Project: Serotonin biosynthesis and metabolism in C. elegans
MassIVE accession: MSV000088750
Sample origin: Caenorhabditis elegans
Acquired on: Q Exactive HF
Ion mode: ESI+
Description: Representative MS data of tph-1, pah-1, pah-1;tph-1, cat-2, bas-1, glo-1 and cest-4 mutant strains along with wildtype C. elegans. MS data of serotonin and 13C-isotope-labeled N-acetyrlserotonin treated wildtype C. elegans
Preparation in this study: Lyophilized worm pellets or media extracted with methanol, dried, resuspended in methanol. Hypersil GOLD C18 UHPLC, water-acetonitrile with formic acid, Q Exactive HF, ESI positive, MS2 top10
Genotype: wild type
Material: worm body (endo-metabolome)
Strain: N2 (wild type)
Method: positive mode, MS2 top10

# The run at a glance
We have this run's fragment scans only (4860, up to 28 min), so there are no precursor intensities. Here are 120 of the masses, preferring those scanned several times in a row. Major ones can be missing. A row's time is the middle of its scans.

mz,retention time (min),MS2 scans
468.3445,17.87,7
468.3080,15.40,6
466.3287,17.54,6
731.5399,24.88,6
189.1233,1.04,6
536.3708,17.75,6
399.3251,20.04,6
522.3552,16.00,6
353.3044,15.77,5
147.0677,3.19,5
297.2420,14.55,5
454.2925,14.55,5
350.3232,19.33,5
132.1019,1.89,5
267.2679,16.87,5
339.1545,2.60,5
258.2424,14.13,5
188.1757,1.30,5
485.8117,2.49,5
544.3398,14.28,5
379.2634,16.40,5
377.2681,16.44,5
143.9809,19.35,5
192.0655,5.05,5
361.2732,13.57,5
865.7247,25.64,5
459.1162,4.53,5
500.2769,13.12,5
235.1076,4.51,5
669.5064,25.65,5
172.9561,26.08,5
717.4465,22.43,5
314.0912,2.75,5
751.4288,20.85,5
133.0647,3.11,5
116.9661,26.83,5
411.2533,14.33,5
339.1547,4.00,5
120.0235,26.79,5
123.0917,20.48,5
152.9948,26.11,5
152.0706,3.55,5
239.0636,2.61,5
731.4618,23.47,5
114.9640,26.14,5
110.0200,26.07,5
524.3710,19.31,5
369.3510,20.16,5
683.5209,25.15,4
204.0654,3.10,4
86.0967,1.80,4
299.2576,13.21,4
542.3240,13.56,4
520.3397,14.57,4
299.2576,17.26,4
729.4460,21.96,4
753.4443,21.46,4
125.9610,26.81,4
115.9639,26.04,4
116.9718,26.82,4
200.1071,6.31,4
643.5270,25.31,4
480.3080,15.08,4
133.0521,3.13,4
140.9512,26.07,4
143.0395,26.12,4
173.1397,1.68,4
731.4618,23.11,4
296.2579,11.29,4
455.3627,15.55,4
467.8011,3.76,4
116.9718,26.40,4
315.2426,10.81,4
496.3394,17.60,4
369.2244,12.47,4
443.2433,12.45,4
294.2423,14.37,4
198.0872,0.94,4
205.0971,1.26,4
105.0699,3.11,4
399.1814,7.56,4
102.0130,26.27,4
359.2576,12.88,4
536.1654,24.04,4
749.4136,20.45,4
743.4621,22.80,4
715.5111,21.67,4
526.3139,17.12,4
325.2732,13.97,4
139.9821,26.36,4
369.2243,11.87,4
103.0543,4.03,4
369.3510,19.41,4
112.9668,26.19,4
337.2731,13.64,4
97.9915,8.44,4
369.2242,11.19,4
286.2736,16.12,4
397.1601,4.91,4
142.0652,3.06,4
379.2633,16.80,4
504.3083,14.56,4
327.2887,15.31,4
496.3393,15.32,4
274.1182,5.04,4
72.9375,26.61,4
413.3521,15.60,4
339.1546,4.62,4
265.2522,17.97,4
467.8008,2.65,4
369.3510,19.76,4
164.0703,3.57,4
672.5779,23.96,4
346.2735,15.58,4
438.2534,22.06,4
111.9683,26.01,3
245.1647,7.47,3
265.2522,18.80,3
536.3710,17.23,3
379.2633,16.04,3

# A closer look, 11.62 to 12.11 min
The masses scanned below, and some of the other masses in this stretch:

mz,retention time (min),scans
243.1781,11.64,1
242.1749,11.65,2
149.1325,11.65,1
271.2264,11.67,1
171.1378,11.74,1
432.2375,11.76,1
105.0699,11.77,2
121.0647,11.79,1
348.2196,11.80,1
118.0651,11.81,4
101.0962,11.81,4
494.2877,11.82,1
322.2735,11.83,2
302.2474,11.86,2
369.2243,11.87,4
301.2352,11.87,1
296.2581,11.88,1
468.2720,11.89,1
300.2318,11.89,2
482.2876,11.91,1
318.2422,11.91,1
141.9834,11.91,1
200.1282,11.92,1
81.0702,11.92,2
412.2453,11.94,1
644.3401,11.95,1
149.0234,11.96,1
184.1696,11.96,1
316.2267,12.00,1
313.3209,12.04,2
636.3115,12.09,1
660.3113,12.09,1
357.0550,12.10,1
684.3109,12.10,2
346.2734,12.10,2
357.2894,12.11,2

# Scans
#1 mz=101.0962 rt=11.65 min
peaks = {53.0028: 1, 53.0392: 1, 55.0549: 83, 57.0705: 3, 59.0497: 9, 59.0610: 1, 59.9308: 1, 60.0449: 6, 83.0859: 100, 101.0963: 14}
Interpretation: C6H13O+; most likely C6H12O as [M+H]+. No structure assigned.
Chance of each structure for C6H12O [M+H]+:
  0.12 Ethyl isopropyl ketone, CCC(=O)C(C)C
  0.03 Methyl isobutyl ketone, CC(=O)CC(C)C
  0.85 not listed
Assigned peaks:
  101.0963: precursor
  83.0859: C6H11+ (H2O lost)
  59.0497: C3H7O+ (C3H6 lost)
  55.0549: C4H7+ (C2H6O lost)

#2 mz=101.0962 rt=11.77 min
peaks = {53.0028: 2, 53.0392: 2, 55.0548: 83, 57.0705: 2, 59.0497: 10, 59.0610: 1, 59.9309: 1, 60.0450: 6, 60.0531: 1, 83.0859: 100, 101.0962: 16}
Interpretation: C6H13O+; most likely C6H12O as [M+H]+. No structure assigned.
Chance of each structure for C6H12O [M+H]+:
  0.12 Ethyl isopropyl ketone, CCC(=O)C(C)C
  0.03 Methyl isobutyl ketone, CC(=O)CC(C)C
  0.85 not listed
Assigned peaks:
  101.0962: precursor
  83.0859: C6H11+ (H2O lost)
  59.0497: C3H7O+ (C3H6 lost)
  55.0548: C4H7+ (C2H6O lost)

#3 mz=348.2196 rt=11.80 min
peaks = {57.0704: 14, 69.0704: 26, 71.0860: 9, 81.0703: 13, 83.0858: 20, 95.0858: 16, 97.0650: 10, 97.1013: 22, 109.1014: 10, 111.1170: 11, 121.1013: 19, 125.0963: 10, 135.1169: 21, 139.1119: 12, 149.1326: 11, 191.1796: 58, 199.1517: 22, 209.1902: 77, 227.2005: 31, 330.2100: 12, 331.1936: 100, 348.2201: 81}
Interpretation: C17H34NO4S+; most likely C17H33NO4S as [M+H]+. No structure assigned.
Chance of each structure for C17H33NO4S [M+H]+:
  0.19 CCCCCCCCCCCC(CC(=O)O)SCC(N)C(=O)O (in silico)
  0.81 not listed
Assigned peaks:
  348.2201: precursor
  331.1936: C17H31O4S+ (NH3 lost)
  330.2100: C17H32NO3S+ (H2O lost)
  227.2005: C14H27O2+ (C3H7NO2S lost)
  209.1902: C14H25O+ (C3H9NO3S lost)
  199.1517: C12H23S+ (C5H11NO4 lost)
  191.1796: C14H23+
  149.1326: C11H17+
  139.1119: C9H15O+
  135.1169: C10H15+
  125.0963: C8H13O+
  121.1013: C9H13+
  111.1170: C8H15+
  109.1014: C8H13+
  97.1013: C7H13+
  97.0650: C6H9O+
  95.0858: C7H11+
  83.0858: C6H11+
  81.0703: C6H9+
  71.0860: C5H11+
  69.0704: C5H9+
  57.0704: C4H9+

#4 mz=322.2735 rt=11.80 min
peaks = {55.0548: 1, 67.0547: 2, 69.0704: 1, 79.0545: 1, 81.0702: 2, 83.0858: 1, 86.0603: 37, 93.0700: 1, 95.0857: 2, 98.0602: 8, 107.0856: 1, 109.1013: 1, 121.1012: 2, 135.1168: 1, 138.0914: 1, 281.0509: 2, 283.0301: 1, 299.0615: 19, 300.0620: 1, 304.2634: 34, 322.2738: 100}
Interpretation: The ion is C20H36NO2+.
Assigned peaks:
  322.2738: precursor
  304.2634: C20H34NO+ (H2O lost)
  121.1012: C9H13+
  98.0602: C5H8NO+
  95.0857: C7H11+
  86.0603: C4H8NO+
  81.0702: C6H9+
  67.0547: C5H7+

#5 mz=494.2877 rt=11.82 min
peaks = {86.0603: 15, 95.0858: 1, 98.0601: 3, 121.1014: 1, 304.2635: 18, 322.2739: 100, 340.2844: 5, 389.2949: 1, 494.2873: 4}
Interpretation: Fragments with one fitting formula: 86.0603 C4H8NO+. Ranked ion formulas (unconfirmed): C30H40NO5+ 0.15. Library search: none.

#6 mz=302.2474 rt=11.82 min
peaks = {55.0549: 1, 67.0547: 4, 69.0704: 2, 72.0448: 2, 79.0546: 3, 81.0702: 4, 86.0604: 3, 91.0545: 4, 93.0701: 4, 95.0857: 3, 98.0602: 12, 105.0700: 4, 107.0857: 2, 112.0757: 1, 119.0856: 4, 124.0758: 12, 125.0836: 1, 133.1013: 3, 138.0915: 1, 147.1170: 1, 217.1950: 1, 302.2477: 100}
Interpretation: The ion is C20H32NO+.
Assigned peaks:
  302.2477: precursor
  217.1950: C16H25+ (C4H7NO lost)
  147.1170: C11H15+ (C9H17NO lost)
  138.0915: C8H12NO+ (C12H20 lost)
  133.1013: C10H13+ (C10H19NO lost)
  124.0758: C7H10NO+ (C13H22 lost)
  119.0856: C9H11+ (C11H21NO lost)
  112.0757: C6H10NO+ (C14H22 lost)
  107.0857: C8H11+ (C12H21NO lost)
  105.0700: C8H9+ (C12H23NO lost)
  98.0602: C5H8NO+
  95.0857: C7H11+
  93.0701: C7H9+
  91.0545: C7H7+
  86.0604: C4H8NO+
  81.0702: C6H9+
  79.0546: C6H7+
  72.0448: C3H6NO+
  69.0704: C5H9+
  67.0547: C5H7+
  55.0549: C4H7+

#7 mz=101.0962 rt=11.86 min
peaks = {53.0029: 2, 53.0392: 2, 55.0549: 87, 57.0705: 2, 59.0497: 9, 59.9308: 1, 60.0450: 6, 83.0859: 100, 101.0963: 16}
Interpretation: The ion is C6H13O+.
Assigned peaks:
  101.0963: precursor
  83.0859: C6H11+ (H2O lost)
  59.0497: C3H7O+ (C3H6 lost)
  55.0549: C4H7+ (C2H6O lost)

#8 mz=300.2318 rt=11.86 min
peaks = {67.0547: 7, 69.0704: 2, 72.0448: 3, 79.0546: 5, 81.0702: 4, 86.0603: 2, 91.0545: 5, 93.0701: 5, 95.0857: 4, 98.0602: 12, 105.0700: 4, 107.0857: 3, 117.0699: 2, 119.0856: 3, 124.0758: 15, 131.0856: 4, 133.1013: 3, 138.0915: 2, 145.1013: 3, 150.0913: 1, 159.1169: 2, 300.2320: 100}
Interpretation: The ion is C20H30NO+.
Assigned peaks:
  300.2320: precursor
  159.1169: C12H15+ (C8H15NO lost)
  150.0913: C9H12NO+ (C11H18 lost)
  145.1013: C11H13+ (C9H17NO lost)
  138.0915: C8H12NO+ (C12H18 lost)
  133.1013: C10H13+ (C10H17NO lost)
  131.0856: C10H11+ (C10H19NO lost)
  124.0758: C7H10NO+ (C13H20 lost)
  119.0856: C9H11+ (C11H19NO lost)
  117.0699: C9H9+ (C11H21NO lost)
  107.0857: C8H11+ (C12H19NO lost)
  105.0700: C8H9+ (C12H21NO lost)
  98.0602: C5H8NO+
  95.0857: C7H11+
  93.0701: C7H9+
  91.0545: C7H7+
  86.0603: C4H8NO+
  81.0702: C6H9+
  79.0546: C6H7+
  72.0448: C3H6NO+
  69.0704: C5H9+
  67.0547: C5H7+

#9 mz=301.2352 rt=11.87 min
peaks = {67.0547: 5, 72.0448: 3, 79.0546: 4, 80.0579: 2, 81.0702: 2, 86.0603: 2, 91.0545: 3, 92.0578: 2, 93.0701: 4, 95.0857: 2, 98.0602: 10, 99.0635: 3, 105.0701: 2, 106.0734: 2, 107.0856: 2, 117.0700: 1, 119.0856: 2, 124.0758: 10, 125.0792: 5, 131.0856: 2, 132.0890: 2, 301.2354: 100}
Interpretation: Tentative composition C20H30NO+. What was isolated is the M+1 isotope of that ion.

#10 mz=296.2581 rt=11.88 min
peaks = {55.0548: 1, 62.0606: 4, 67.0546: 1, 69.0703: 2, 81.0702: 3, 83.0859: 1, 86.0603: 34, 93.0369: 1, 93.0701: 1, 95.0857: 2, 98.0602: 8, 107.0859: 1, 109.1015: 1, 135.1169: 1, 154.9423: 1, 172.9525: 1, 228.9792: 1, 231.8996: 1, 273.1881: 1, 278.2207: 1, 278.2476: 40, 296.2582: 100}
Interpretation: The ion is C18H34NO2+.
Assigned peaks:
  296.2582: precursor
  278.2476: C18H32NO+ (H2O lost)
  98.0602: C5H8NO+ (C13H26O lost)
  95.0857: C7H11+
  86.0603: C4H8NO+
  81.0702: C6H9+
  62.0606: C2H8NO+

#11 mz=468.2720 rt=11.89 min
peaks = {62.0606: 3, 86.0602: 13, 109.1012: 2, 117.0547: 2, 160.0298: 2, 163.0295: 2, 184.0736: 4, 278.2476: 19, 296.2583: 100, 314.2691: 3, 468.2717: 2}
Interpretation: Ranked ion formulas (unconfirmed): C21H43NO8P+ 0.71. If right, neutral C21H42NO8P, [M+H]+. If C21H43NO8P+: assigned product ions: 296.2583 C18H34NO2+, 278.2476 C18H32NO+, 184.0736 C5H15NO4P+, 86.0602 C4H8NO+. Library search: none.

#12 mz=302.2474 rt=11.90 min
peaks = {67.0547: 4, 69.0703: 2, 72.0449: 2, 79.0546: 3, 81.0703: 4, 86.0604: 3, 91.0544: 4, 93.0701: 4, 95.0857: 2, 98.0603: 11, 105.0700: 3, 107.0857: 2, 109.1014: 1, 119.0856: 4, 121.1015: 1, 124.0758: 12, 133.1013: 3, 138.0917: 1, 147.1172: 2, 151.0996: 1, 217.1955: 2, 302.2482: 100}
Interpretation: The ion is C20H32NO+.
Assigned peaks:
  302.2482: precursor
  217.1955: C16H25+ (C4H7NO lost)
  147.1172: C11H15+ (C9H17NO lost)
  138.0917: C8H12NO+ (C12H20 lost)
  133.1013: C10H13+ (C10H19NO lost)
  124.0758: C7H10NO+ (C13H22 lost)
  121.1015: C9H13+ (C11H19NO lost)
  119.0856: C9H11+ (C11H21NO lost)
  109.1014: C8H13+ (C12H19NO lost)
  107.0857: C8H11+ (C12H21NO lost)
  105.0700: C8H9+ (C12H23NO lost)
  98.0603: C5H8NO+
  95.0857: C7H11+
  93.0701: C7H9+
  91.0544: C7H7+
  86.0604: C4H8NO+
  81.0703: C6H9+
  79.0546: C6H7+
  72.0449: C3H6NO+
  69.0703: C5H9+
  67.0547: C5H7+

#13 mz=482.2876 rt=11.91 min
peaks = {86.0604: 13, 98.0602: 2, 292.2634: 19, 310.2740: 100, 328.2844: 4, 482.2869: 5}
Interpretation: Tentative composition C22H45NO8P+. Likely class: Glycerophospholipids.
Assigned peaks:
  482.2869: precursor
  310.2740: C19H36NO2+ (C3H9O6P lost)
  292.2634: C19H34NO+
  86.0604: C4H8NO+

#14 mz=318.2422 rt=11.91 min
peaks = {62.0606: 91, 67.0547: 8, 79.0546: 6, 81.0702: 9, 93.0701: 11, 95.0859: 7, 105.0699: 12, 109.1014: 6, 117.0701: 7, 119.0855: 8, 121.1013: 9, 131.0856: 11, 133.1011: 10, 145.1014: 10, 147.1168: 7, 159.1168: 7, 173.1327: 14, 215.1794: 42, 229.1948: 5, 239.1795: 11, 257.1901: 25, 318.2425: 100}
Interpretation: N-acylethanolamine; NAE 18:5; C20H31NO2; [M+H]+.
Assigned peaks:
  318.2425: precursor
  257.1901: C18H25O+ (C2H7NO lost)
  239.1795: C18H23+
  229.1948: C17H25+ (C3H7NO2 lost)
  215.1794: C16H23+ (C4H9NO2 lost)
  173.1327: C13H17+ (C7H15NO2 lost)
  159.1168: C12H15+ (C8H17NO2 lost)
  147.1168: C11H15+ (C9H17NO2 lost)
  145.1014: C11H13+ (C9H19NO2 lost)
  133.1011: C10H13+ (C10H19NO2 lost)
  131.0856: C10H11+ (C10H21NO2 lost)
  121.1013: C9H13+ (C11H19NO2 lost)
  119.0855: C9H11+ (C11H21NO2 lost)
  117.0701: C9H9+
  109.1014: C8H13+
  105.0699: C8H9+
  95.0859: C7H11+
  93.0701: C7H9+
  81.0702: C6H9+
  79.0546: C6H7+
  67.0547: C5H7+
  62.0606: C2H8NO+

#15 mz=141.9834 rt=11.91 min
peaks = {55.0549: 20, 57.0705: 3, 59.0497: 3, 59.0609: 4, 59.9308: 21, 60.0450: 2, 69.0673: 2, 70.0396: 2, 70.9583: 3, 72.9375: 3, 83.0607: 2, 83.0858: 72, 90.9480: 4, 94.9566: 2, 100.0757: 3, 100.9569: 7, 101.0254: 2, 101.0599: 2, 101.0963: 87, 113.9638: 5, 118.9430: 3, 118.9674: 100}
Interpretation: Likely inorganic or metal-containing ion.

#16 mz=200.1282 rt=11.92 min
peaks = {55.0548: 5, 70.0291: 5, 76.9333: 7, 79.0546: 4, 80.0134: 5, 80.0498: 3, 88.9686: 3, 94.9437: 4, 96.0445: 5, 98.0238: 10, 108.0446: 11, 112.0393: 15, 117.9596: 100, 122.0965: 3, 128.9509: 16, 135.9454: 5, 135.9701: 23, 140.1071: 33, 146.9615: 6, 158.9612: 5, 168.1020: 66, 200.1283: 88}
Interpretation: Tentative composition C10H18NO3+.

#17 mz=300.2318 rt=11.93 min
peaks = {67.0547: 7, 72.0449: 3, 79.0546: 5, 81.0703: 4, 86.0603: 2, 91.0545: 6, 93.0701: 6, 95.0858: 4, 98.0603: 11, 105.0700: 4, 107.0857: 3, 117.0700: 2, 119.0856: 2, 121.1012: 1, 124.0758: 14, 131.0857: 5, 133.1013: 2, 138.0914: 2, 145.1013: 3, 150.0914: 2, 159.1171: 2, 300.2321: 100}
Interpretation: Elutes with scan 14, and together they fit one molecule, C20H31NO2, as [M+H]+ there and [M+H-H2O]+ here. That would make the ion C20H30NO+.
Assigned peaks:
  300.2321: precursor
  159.1171: C12H15+ (C8H15NO lost)
  150.0914: C9H12NO+ (C11H18 lost)
  145.1013: C11H13+ (C9H17NO lost)
  138.0914: C8H12NO+ (C12H18 lost)
  133.1013: C10H13+ (C10H17NO lost)
  131.0857: C10H11+ (C10H19NO lost)
  124.0758: C7H10NO+ (C13H20 lost)
  121.1012: C9H13+ (C11H17NO lost)
  119.0856: C9H11+ (C11H19NO lost)
  117.0700: C9H9+ (C11H21NO lost)
  107.0857: C8H11+ (C12H19NO lost)
  105.0700: C8H9+ (C12H21NO lost)
  98.0603: C5H8NO+
  95.0858: C7H11+
  93.0701: C7H9+
  91.0545: C7H7+
  86.0603: C4H8NO+
  81.0703: C6H9+
  79.0546: C6H7+
  72.0449: C3H6NO+
  67.0547: C5H7+

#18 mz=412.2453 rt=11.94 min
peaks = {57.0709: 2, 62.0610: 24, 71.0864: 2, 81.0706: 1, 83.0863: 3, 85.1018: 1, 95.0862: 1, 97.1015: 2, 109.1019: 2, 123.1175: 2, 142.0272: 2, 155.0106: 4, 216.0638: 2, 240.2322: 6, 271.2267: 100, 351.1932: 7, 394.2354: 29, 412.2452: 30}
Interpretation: lysophosphatidylethanolamine; LPE 13:0; C18H38NO7P; [M+H]+.
Assigned peaks:
  412.2452: precursor
  394.2354: C18H37NO6P+ (H2O lost)
  351.1932: C16H32O6P+ (C2H7NO lost)
  271.2267: C16H31O3+ (C2H8NO4P lost)
  240.2322: C15H30NO+ (C3H9O6P lost)
  62.0610: C2H8NO+

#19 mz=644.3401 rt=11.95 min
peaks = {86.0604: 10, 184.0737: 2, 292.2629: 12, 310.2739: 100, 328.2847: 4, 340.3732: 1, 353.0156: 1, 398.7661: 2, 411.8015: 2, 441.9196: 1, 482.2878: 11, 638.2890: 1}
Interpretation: Neutral losses: C6H10O5 to 482.2878. Fragments with one fitting formula: 86.0604 C4H8NO+. Ranked ion formulas (unconfirmed): C28H55NO13P+ 0.41; C33H51NNaO10+ 0.24. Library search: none.

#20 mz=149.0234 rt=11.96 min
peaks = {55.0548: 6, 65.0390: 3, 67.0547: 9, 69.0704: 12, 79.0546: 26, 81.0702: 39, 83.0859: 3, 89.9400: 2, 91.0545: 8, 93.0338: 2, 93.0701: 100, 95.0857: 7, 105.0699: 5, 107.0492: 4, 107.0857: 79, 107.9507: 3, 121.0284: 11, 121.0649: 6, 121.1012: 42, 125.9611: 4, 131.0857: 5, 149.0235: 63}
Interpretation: Tentative composition C8H5O3+. This spectrum alone may not be enough to confirm it. Much of the strong signal is not assigned to this ion.

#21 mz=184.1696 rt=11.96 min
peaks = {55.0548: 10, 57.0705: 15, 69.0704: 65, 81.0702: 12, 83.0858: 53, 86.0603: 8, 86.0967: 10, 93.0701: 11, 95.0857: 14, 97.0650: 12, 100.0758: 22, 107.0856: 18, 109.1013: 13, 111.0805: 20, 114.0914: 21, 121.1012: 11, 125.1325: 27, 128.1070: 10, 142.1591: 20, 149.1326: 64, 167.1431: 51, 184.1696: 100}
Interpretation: The ion is C11H22NO+.
Chance of each structure for C11H23NO2 [M+H-H2O]+:
  0.23 3-hydroxyundecanamide, CCCCCCCCC(O)CC(N)=O
  0.77 not listed
Assigned peaks:
  184.1696: precursor
  167.1431: C11H19O+ (NH3 lost)
  149.1326: C11H17+ (H2O + NH3 lost)
  142.1591: C9H20N+ (C2H2O lost)
  128.1070: C7H14NO+ (C4H8 lost)
  125.1325: C9H17+ (C2H5NO lost)
  121.1012: C9H13+
  114.0914: C6H12NO+ (C5H10 lost)
  111.0805: C7H11O+ (C4H11N lost)
  109.1013: C8H13+ (C3H9NO lost)
  107.0856: C8H11+
  100.0758: C5H10NO+ (C6H12 lost)
  97.0650: C6H9O+ (C5H13N lost)
  95.0857: C7H11+ (C4H11NO lost)
  93.0701: C7H9+
  86.0967: C5H12N+ (C6H10O lost)
  86.0603: C4H8NO+ (C7H14 lost)
  83.0858: C6H11+ (C5H11NO lost)
  81.0702: C6H9+ (C5H13NO lost)
  69.0704: C5H9+ (C6H13NO lost)
  57.0705: C4H9+ (C7H13NO lost)
  55.0548: C4H7+ (C7H15NO lost)

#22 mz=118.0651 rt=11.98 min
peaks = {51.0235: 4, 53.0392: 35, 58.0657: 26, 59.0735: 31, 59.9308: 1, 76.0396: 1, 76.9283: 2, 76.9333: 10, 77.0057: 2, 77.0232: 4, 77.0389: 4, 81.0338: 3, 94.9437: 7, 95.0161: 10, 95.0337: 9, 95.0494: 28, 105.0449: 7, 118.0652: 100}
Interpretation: The ion is C8H8N+.

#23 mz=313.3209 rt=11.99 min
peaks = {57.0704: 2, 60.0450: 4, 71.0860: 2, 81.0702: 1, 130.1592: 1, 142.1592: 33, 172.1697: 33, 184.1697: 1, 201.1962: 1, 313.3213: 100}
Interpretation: C19H41N2O+; most likely C19H40N2O as [M+H]+. No structure assigned. Likely class: Carboxylic acids and derivatives.
Chance of each structure for C19H40N2O [M+H]+:
  0.10 CCCCCCCCNCCC(=O)NCCCCCCCC (in silico)
  0.90 not listed
Assigned peaks:
  313.3213: precursor
  172.1697: C10H22NO+ (C9H19N lost)
  142.1592: C9H20N+ (C10H21NO lost)
  71.0860: C5H11+
  60.0450: C2H6NO+
  57.0704: C4H9+

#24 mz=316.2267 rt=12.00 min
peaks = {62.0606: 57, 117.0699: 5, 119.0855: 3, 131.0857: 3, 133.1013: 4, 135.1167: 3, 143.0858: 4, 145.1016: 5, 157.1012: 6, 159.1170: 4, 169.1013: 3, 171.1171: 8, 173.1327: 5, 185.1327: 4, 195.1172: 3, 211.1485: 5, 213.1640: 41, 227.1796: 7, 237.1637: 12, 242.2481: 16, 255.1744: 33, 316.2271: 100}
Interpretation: The ion is C20H30NO2+.
Assigned peaks:
  316.2271: precursor
  255.1744: C18H23O+ (C2H7NO lost)
  237.1637: C18H21+
  227.1796: C17H23+ (C3H7NO2 lost)
  213.1640: C16H21+ (C4H9NO2 lost)
  211.1485: C16H19+ (C4H11NO2 lost)
  185.1327: C14H17+ (C6H13NO2 lost)
  173.1327: C13H17+ (C7H13NO2 lost)
  171.1171: C13H15+ (C7H15NO2 lost)
  169.1013: C13H13+ (C7H17NO2 lost)
  159.1170: C12H15+ (C8H15NO2 lost)
  157.1012: C12H13+ (C8H17NO2 lost)
  145.1016: C11H13+ (C9H17NO2 lost)
  143.0858: C11H11+ (C9H19NO2 lost)
  135.1167: C10H15+ (C10H15NO2 lost)
  133.1013: C10H13+ (C10H17NO2 lost)
  131.0857: C10H11+ (C10H19NO2 lost)
  119.0855: C9H11+ (C11H19NO2 lost)
  117.0699: C9H9+ (C11H21NO2 lost)
  62.0606: C2H8NO+

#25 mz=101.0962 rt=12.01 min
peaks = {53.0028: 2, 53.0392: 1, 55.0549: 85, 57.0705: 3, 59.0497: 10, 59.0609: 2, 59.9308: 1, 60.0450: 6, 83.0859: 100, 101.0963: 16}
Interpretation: C6H13O+; most likely C6H12O as [M+H]+. No structure assigned.
Chance of each structure for C6H12O [M+H]+:
  0.12 Ethyl isopropyl ketone, CCC(=O)C(C)C
  0.03 Methyl isobutyl ketone, CC(=O)CC(C)C
  0.85 not listed
Assigned peaks:
  101.0963: precursor
  83.0859: C6H11+ (H2O lost)
  59.0497: C3H7O+ (C3H6 lost)
  55.0549: C4H7+ (C2H6O lost)

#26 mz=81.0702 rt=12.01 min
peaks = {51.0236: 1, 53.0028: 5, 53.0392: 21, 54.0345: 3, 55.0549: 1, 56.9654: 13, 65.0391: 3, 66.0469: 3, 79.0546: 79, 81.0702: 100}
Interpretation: The ion is C6H9+. Possibly formed in the source.

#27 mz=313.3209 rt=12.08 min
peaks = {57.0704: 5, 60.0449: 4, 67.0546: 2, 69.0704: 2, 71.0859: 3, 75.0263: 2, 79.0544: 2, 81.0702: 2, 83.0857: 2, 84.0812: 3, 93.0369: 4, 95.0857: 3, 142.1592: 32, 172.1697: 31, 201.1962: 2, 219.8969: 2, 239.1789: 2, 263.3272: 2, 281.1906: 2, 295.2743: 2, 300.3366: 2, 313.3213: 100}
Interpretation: C19H41N2O+; most likely C19H40N2O as [M+H]+. No structure assigned. Likely class: Carboxylic acids and derivatives.
Chance of each structure for C19H40N2O [M+H]+:
  0.10 CCCCCCCCNCCC(=O)NCCCCCCCC (in silico)
  0.90 not listed
Assigned peaks:
  313.3213: precursor
  201.1962: C11H25N2O+ (C8H16 lost)
  172.1697: C10H22NO+ (C9H19N lost)
  142.1592: C9H20N+ (C10H21NO lost)
  95.0857: C7H11+
  84.0812: C5H10N+
  83.0857: C6H11+
  81.0702: C6H9+
  79.0544: C6H7+
  71.0859: C5H11+
  69.0704: C5H9+
  67.0546: C5H7+
  60.0449: C2H6NO+
  57.0704: C4H9+

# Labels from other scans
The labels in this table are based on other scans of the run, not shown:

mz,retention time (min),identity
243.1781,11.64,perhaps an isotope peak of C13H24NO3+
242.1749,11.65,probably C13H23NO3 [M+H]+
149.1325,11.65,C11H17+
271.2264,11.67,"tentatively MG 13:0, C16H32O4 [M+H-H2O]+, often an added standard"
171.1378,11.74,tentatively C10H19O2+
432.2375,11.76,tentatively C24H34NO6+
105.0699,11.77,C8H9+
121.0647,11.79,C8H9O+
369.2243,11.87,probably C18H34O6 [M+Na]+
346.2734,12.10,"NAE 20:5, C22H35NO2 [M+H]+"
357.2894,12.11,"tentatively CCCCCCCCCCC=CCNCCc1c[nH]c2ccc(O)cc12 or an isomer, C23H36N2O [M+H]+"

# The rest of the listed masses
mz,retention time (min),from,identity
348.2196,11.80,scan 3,probably C17H33NO4S [M+H]+
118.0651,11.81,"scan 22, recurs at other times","probably C8H8N+ (perhaps background, or a peak's tail)"
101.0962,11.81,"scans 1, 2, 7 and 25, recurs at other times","probably C6H12O [M+H]+ (perhaps background, or a peak's tail)"
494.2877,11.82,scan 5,unknown
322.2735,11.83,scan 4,C20H36NO2+
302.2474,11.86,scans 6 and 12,C20H32NO+
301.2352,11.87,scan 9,perhaps an isotope peak of C20H30NO+
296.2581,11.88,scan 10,C18H34NO2+
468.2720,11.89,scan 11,unknown
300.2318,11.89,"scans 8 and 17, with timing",probably [M+H-H2O]+ of the molecule that gives 318.2422 (NAE 18:5)
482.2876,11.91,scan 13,tentatively C22H45NO8P+
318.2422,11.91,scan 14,"NAE 18:5, C20H31NO2 [M+H]+"
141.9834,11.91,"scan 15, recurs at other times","probably an inorganic or metal-containing ion (perhaps background, or a peak's tail)"
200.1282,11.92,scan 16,tentatively C10H18NO3+
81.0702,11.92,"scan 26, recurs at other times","probably C6H9+ (perhaps background, or a peak's tail)"
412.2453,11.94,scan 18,"LPE 13:0, C18H38NO7P [M+H]+"
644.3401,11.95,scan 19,unknown
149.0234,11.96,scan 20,tentatively C8H5O3+ (the spectrum may be mixed)
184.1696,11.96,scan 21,C11H22NO+
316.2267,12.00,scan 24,C20H30NO2+
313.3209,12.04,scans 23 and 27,probably C19H40N2O [M+H]+
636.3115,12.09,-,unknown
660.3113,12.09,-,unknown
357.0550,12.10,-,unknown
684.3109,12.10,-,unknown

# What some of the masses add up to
- At 11.91 min, 2 masses probably come from one molecule, NAE 18:5 (C20H31NO2): 318.2422 [M+H]+ and 300.2318 [M+H-H2O]+.